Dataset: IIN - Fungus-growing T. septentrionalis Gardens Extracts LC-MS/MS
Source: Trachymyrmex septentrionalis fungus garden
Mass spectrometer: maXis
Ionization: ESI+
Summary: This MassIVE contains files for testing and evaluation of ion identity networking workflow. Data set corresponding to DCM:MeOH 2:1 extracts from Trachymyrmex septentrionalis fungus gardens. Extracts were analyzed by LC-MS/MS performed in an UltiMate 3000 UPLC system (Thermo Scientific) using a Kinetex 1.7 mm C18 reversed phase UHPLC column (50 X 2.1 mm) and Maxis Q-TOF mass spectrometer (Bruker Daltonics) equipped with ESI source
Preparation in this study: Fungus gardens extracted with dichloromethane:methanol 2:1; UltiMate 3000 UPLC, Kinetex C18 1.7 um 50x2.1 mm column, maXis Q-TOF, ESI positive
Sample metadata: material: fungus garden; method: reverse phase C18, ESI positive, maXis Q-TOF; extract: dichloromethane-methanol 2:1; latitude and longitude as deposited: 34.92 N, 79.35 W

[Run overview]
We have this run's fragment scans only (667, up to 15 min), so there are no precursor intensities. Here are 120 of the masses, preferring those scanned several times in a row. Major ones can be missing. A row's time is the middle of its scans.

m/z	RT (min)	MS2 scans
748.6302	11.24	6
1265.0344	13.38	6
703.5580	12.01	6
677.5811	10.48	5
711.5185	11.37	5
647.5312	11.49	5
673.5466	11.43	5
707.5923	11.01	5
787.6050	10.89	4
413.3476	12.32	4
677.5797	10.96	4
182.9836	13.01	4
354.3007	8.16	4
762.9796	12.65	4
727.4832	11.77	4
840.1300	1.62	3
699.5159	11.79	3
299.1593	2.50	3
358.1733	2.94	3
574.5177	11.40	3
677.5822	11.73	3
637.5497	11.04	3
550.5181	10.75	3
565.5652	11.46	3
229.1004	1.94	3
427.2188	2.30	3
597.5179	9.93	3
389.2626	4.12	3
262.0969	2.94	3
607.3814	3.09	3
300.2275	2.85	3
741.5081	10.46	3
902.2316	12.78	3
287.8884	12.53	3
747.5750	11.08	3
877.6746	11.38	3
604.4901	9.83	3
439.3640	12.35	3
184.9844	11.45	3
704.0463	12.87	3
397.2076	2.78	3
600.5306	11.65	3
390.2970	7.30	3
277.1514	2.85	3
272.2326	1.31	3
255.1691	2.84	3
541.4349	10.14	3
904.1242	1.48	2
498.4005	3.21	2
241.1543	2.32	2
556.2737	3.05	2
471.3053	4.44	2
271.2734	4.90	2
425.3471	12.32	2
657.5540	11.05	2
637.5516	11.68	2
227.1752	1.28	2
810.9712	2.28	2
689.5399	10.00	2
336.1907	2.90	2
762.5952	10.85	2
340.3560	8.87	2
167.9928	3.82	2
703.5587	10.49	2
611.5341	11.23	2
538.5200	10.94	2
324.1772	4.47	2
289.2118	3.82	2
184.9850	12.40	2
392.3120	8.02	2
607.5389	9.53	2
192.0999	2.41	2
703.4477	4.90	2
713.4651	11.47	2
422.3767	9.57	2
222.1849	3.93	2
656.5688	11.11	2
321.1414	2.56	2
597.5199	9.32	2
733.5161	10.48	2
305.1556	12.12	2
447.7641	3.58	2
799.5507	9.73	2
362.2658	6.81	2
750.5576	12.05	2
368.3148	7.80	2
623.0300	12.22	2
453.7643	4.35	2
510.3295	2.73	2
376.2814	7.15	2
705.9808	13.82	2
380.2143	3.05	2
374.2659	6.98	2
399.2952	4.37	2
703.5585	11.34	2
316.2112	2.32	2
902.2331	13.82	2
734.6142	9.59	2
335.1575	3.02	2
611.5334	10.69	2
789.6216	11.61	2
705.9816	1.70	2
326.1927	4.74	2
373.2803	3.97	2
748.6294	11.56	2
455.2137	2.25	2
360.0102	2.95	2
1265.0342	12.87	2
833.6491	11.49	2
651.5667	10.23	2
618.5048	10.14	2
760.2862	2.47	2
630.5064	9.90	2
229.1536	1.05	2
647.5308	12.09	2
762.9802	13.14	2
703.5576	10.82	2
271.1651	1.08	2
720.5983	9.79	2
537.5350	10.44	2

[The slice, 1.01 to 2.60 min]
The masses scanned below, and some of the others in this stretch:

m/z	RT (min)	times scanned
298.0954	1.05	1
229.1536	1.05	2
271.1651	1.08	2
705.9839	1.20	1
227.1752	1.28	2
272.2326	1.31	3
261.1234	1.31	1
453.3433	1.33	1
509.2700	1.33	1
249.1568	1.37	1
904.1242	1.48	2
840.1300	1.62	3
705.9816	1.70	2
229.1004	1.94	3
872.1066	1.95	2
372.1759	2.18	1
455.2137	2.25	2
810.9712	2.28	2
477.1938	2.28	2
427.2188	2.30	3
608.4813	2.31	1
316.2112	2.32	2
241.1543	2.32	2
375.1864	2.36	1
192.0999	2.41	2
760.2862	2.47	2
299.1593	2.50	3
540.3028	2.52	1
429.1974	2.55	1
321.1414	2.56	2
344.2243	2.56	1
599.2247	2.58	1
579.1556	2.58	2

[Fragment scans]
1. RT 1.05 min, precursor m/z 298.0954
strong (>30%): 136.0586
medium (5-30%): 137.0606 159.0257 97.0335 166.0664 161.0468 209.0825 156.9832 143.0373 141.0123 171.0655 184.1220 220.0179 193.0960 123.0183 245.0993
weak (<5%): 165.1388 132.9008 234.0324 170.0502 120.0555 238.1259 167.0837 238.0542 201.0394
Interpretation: Unassigned.

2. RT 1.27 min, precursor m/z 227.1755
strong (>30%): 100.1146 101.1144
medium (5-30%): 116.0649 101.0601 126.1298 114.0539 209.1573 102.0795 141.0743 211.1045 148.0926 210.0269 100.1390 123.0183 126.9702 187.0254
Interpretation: Best ion formula, uncertain: C12H23N2O2+. This scan alone may not settle the call. Some main peaks are unassigned, so the spectrum may be mixed.

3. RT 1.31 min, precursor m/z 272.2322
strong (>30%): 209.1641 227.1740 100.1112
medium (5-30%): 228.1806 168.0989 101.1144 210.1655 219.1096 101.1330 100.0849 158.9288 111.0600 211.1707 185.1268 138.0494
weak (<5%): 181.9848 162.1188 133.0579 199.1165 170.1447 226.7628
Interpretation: Neutral losses: C2H7N to 227.1740. Fragments with one fitting formula: 101.1330 C7H17+, 100.1112 C6H14N+. Candidate ion formulas, none certain: C14H30N3O2+ 0.18.

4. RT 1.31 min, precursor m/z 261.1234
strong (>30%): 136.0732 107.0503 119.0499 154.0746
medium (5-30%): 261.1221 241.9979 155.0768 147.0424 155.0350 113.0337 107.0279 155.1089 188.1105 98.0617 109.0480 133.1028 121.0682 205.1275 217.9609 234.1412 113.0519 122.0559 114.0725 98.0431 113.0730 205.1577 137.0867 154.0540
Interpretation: The ion is C14H17N2O3+. Some main peaks are unassigned, so the spectrum may be mixed.

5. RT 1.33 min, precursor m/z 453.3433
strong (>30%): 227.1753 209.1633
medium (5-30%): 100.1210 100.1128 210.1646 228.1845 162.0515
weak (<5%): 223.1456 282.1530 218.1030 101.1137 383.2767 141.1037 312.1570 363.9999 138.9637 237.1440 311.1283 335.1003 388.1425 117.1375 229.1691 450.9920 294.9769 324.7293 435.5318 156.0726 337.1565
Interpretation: Best ion formula, uncertain: C24H45N4O4+.
Peak assignments:
- 100.1128 C6H14N+
- 162.0515 C4H8N3O4+
- 209.1633 C12H21N2O+
- 223.1456 C12H19N2O2+
- 227.1753 C12H23N2O2+

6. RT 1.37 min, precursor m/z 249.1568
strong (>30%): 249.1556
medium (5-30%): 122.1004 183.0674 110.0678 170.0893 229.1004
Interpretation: The ion is C12H22N2NaO2+. Another ion of the same compound would help confirm this.

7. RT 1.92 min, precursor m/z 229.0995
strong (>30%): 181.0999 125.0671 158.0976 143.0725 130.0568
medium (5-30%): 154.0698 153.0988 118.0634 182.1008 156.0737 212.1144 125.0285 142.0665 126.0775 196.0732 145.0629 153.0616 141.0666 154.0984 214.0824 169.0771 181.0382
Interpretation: The ion is C10H17N2O2S+. This scan alone may not settle the call.

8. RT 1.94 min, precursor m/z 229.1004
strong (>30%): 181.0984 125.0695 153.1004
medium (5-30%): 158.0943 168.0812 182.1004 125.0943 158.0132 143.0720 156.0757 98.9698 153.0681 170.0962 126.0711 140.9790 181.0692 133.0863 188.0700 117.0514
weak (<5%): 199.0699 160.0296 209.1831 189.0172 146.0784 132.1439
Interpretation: Ion C10H17N2O2S+, likely [M+H]+ of C10H16N2O2S; structure open. This scan alone may not settle the call.
Peak assignments:
- 125.0695 C6H9N2O+
- 153.0681 C4H13N2O2S+ (loss of C6H4)
- 181.0984 C9H13N2O2+ (loss of CH4S)
Chance of each structure for C10H16N2O2S [M+H]+:
- cyclo(methionylpropyl), CSCCC1NC(=O)C2CCCN2C1=O 0.37
- something else 0.63

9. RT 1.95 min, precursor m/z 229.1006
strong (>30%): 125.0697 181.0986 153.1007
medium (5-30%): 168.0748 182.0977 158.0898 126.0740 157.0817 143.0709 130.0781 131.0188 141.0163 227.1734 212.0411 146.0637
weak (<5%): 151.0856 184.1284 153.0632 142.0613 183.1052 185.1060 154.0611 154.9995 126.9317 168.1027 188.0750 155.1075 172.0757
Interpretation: The ion is C10H17N2O2S+. This scan alone may not settle the call.

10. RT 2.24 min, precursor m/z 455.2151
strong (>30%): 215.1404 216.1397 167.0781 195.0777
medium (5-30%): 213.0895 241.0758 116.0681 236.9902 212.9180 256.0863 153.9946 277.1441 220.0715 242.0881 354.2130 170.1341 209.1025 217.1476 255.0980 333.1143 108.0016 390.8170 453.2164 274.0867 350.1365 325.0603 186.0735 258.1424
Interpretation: Ion C20H31N4O8+, likely [M+H]+ of C20H30N4O8; structure open. Likely class: Polypeptides. This scan alone may not settle the call.
Peak assignments:
- 186.0735 C3H12N3O6+
- 195.0777 C9H11N2O3+
- 215.1404 C10H19N2O3+
- 216.1397 C14H18NO+
- 220.0715 C10H10N3O3+
- 242.0881 C7H16NO8+
- 255.0980 C11H15N2O5+
- 258.1424 C11H20N3O4+
Chance of each structure for C20H30N4O8 [M+H]+:
- CC(C)C(NC(=O)C1CCCN1C(=O)C(CCC(=O)O)NC(=O)C1CCC(=O)N1)C(=O)O (in silico) 0.20
- something else 0.80

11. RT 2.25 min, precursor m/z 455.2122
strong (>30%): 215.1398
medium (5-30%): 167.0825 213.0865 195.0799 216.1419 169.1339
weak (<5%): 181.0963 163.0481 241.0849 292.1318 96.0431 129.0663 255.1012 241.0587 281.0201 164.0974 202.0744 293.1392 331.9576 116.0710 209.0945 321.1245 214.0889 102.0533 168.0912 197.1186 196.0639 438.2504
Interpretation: Ion C20H31N4O8+, likely [M+H]+ of C20H30N4O8; structure open. Likely class: Polypeptides.
Peak assignments:
- 167.0825 C8H11N2O2+
- 169.1339 C9H17N2O+
- 195.0799 C14H11O+
- 213.0865 C9H13N2O4+
- 215.1398 C10H19N2O3+
Chance of each structure for C20H30N4O8 [M+H]+:
- CC(C)C(NC(=O)C1CCCN1C(=O)C(CCC(=O)O)NC(=O)C1CCC(=O)N1)C(=O)O (in silico) 0.22
- something else 0.78

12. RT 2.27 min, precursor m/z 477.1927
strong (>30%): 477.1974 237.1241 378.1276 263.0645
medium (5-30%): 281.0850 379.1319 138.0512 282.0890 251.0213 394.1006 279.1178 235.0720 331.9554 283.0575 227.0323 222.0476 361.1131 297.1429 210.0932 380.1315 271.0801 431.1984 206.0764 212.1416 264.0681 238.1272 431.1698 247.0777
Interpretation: Elutes with scan 10, and together they fit one molecule, C20H30N4O8, as [M+H]+ there and [M+Na]+ here. That would make the ion C20H30N4NaO8+.
Peak assignments:
- 222.0476 C7H9N3NaO4+
- 247.0777 C8H16NaO7+
- 281.0850 C9H14N4NaO5+
- 477.1974 precursor

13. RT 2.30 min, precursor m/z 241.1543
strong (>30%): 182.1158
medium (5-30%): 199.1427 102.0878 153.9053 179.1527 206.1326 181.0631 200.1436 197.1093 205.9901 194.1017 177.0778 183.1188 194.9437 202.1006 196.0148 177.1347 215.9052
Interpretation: Ion C12H21N2O3+, likely [M+H]+ of C12H20N2O3; structure open.
Peak assignments:
- 179.1527 C11H19N2+ (loss of CH2O3)
- 182.1158 C10H16NO2+ (loss of C2H5NO)
- 199.1427 C10H19N2O2+ (loss of C2H2O)

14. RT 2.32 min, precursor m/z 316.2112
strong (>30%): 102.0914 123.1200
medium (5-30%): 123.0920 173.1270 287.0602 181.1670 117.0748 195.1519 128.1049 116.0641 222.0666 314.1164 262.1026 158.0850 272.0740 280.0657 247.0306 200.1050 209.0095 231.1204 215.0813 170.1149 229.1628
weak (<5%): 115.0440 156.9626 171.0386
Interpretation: Best ion formula, uncertain: C16H30NO5+. This scan alone may not settle the call.
Peak assignments:
- 102.0914 C5H12NO+

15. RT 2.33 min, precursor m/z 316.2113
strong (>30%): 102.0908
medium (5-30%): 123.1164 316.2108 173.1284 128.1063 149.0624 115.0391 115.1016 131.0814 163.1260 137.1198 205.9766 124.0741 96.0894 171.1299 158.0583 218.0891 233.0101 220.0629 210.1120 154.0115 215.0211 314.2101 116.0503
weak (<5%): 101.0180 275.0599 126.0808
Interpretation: Best ion formula, uncertain: C16H30NO5+. This scan alone may not settle the call.
Peak assignments:
- 102.0908 C5H12NO+
- 115.0391 C5H7O3+
- 116.0503 C8H6N+
- 123.1164 C9H15+
- 128.1063 C7H14NO+
- 316.2108 precursor

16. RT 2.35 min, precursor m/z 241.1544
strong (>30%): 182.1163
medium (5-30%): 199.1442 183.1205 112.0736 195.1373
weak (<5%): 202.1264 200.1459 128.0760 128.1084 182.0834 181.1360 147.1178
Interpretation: Ion C12H21N2O3+, likely [M+H]+ of C12H20N2O3; structure open.
Peak assignments:
- 182.1163 C10H16NO2+ (loss of C2H5NO)
- 199.1442 C10H19N2O2+ (loss of C2H2O)

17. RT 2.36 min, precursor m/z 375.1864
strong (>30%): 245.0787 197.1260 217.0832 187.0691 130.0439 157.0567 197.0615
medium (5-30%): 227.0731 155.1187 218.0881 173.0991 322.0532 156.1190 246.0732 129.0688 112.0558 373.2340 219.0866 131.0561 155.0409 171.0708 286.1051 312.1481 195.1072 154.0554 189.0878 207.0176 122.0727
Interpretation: Fragments with one fitting formula: 155.1187 C8H15N2O+.

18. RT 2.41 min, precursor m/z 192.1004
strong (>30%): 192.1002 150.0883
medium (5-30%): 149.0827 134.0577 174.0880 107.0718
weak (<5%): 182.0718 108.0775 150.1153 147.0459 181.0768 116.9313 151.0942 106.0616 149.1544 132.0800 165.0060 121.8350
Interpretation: The ion is C11H14NO2+. This scan alone may not settle the call.

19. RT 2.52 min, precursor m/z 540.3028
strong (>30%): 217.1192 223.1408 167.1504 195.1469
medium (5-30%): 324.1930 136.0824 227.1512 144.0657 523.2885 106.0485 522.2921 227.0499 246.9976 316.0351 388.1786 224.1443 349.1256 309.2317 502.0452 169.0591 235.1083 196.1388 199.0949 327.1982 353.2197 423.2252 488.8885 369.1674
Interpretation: Neutral losses: H2O to 522.2921. Fragments with one fitting formula: 144.0657 C6H10NO3+, 106.0485 C3H8NO3+.

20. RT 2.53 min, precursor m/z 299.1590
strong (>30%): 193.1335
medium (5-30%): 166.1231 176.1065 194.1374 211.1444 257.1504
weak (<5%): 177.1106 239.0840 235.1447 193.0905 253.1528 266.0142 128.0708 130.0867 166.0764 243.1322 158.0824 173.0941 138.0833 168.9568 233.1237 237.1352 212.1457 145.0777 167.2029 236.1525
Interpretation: Candidate ion formulas, none certain: C14H23N2O5+ 0.85. Top candidate: [M+H]+ of C14H22N2O5. Under C14H23N2O5+: fragment formulas: 257.1504 C12H21N2O4+, 211.1444 C11H19N2O2+, 193.1335 C11H17N2O+, 176.1065 C11H14NO+, 166.1231 C10H16NO+.

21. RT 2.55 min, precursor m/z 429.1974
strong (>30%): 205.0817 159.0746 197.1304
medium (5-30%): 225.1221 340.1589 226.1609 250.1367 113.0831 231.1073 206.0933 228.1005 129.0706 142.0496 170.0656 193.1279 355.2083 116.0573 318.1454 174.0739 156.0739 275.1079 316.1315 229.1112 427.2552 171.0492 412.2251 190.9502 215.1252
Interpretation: Fragments with one fitting formula: 142.0496 C6H8NO3+, 129.0706 C10H9+.

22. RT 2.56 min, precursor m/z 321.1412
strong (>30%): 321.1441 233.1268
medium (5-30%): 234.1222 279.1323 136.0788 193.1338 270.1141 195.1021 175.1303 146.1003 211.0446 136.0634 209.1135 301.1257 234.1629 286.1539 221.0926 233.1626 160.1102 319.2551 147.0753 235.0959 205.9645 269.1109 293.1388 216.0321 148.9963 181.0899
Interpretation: Neutral losses: C2H2O to 279.1323. Fragments with one fitting formula: 147.0753 C5H11N2O3+.

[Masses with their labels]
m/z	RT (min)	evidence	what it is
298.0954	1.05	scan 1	no label
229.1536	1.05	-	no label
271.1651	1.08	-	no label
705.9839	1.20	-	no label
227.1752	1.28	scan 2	tentatively C12H23N2O2+ (the spectrum may be mixed)
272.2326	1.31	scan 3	no label
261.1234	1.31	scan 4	probably C14H17N2O3+ (the spectrum may be mixed)
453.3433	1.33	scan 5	tentatively C24H45N4O4+
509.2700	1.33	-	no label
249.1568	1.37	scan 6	probably C12H22N2NaO2+
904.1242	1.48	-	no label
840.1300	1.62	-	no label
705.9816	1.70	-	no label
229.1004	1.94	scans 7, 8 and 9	probably C10H16N2O2S [M+H]+
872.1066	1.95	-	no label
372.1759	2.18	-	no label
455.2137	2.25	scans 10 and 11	probably C20H30N4O8 [M+H]+
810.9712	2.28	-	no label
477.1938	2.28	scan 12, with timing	probably [M+Na]+ of the molecule that gives 455.2137 (C20H30N4O8)
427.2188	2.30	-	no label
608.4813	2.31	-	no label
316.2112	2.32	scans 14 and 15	tentatively C16H30NO5+
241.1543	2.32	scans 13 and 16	probably C12H20N2O3 [M+H]+
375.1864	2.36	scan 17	no label
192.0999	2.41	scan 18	probably C11H14NO2+
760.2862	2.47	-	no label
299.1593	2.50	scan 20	no label
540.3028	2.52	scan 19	no label
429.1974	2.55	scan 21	no label
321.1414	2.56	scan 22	no label
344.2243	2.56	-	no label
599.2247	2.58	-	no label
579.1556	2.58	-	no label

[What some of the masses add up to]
- At 2.25 min, 2 masses probably come from one molecule, C20H30N4O8: 455.2137 [M+H]+ and 477.1938 [M+Na]+.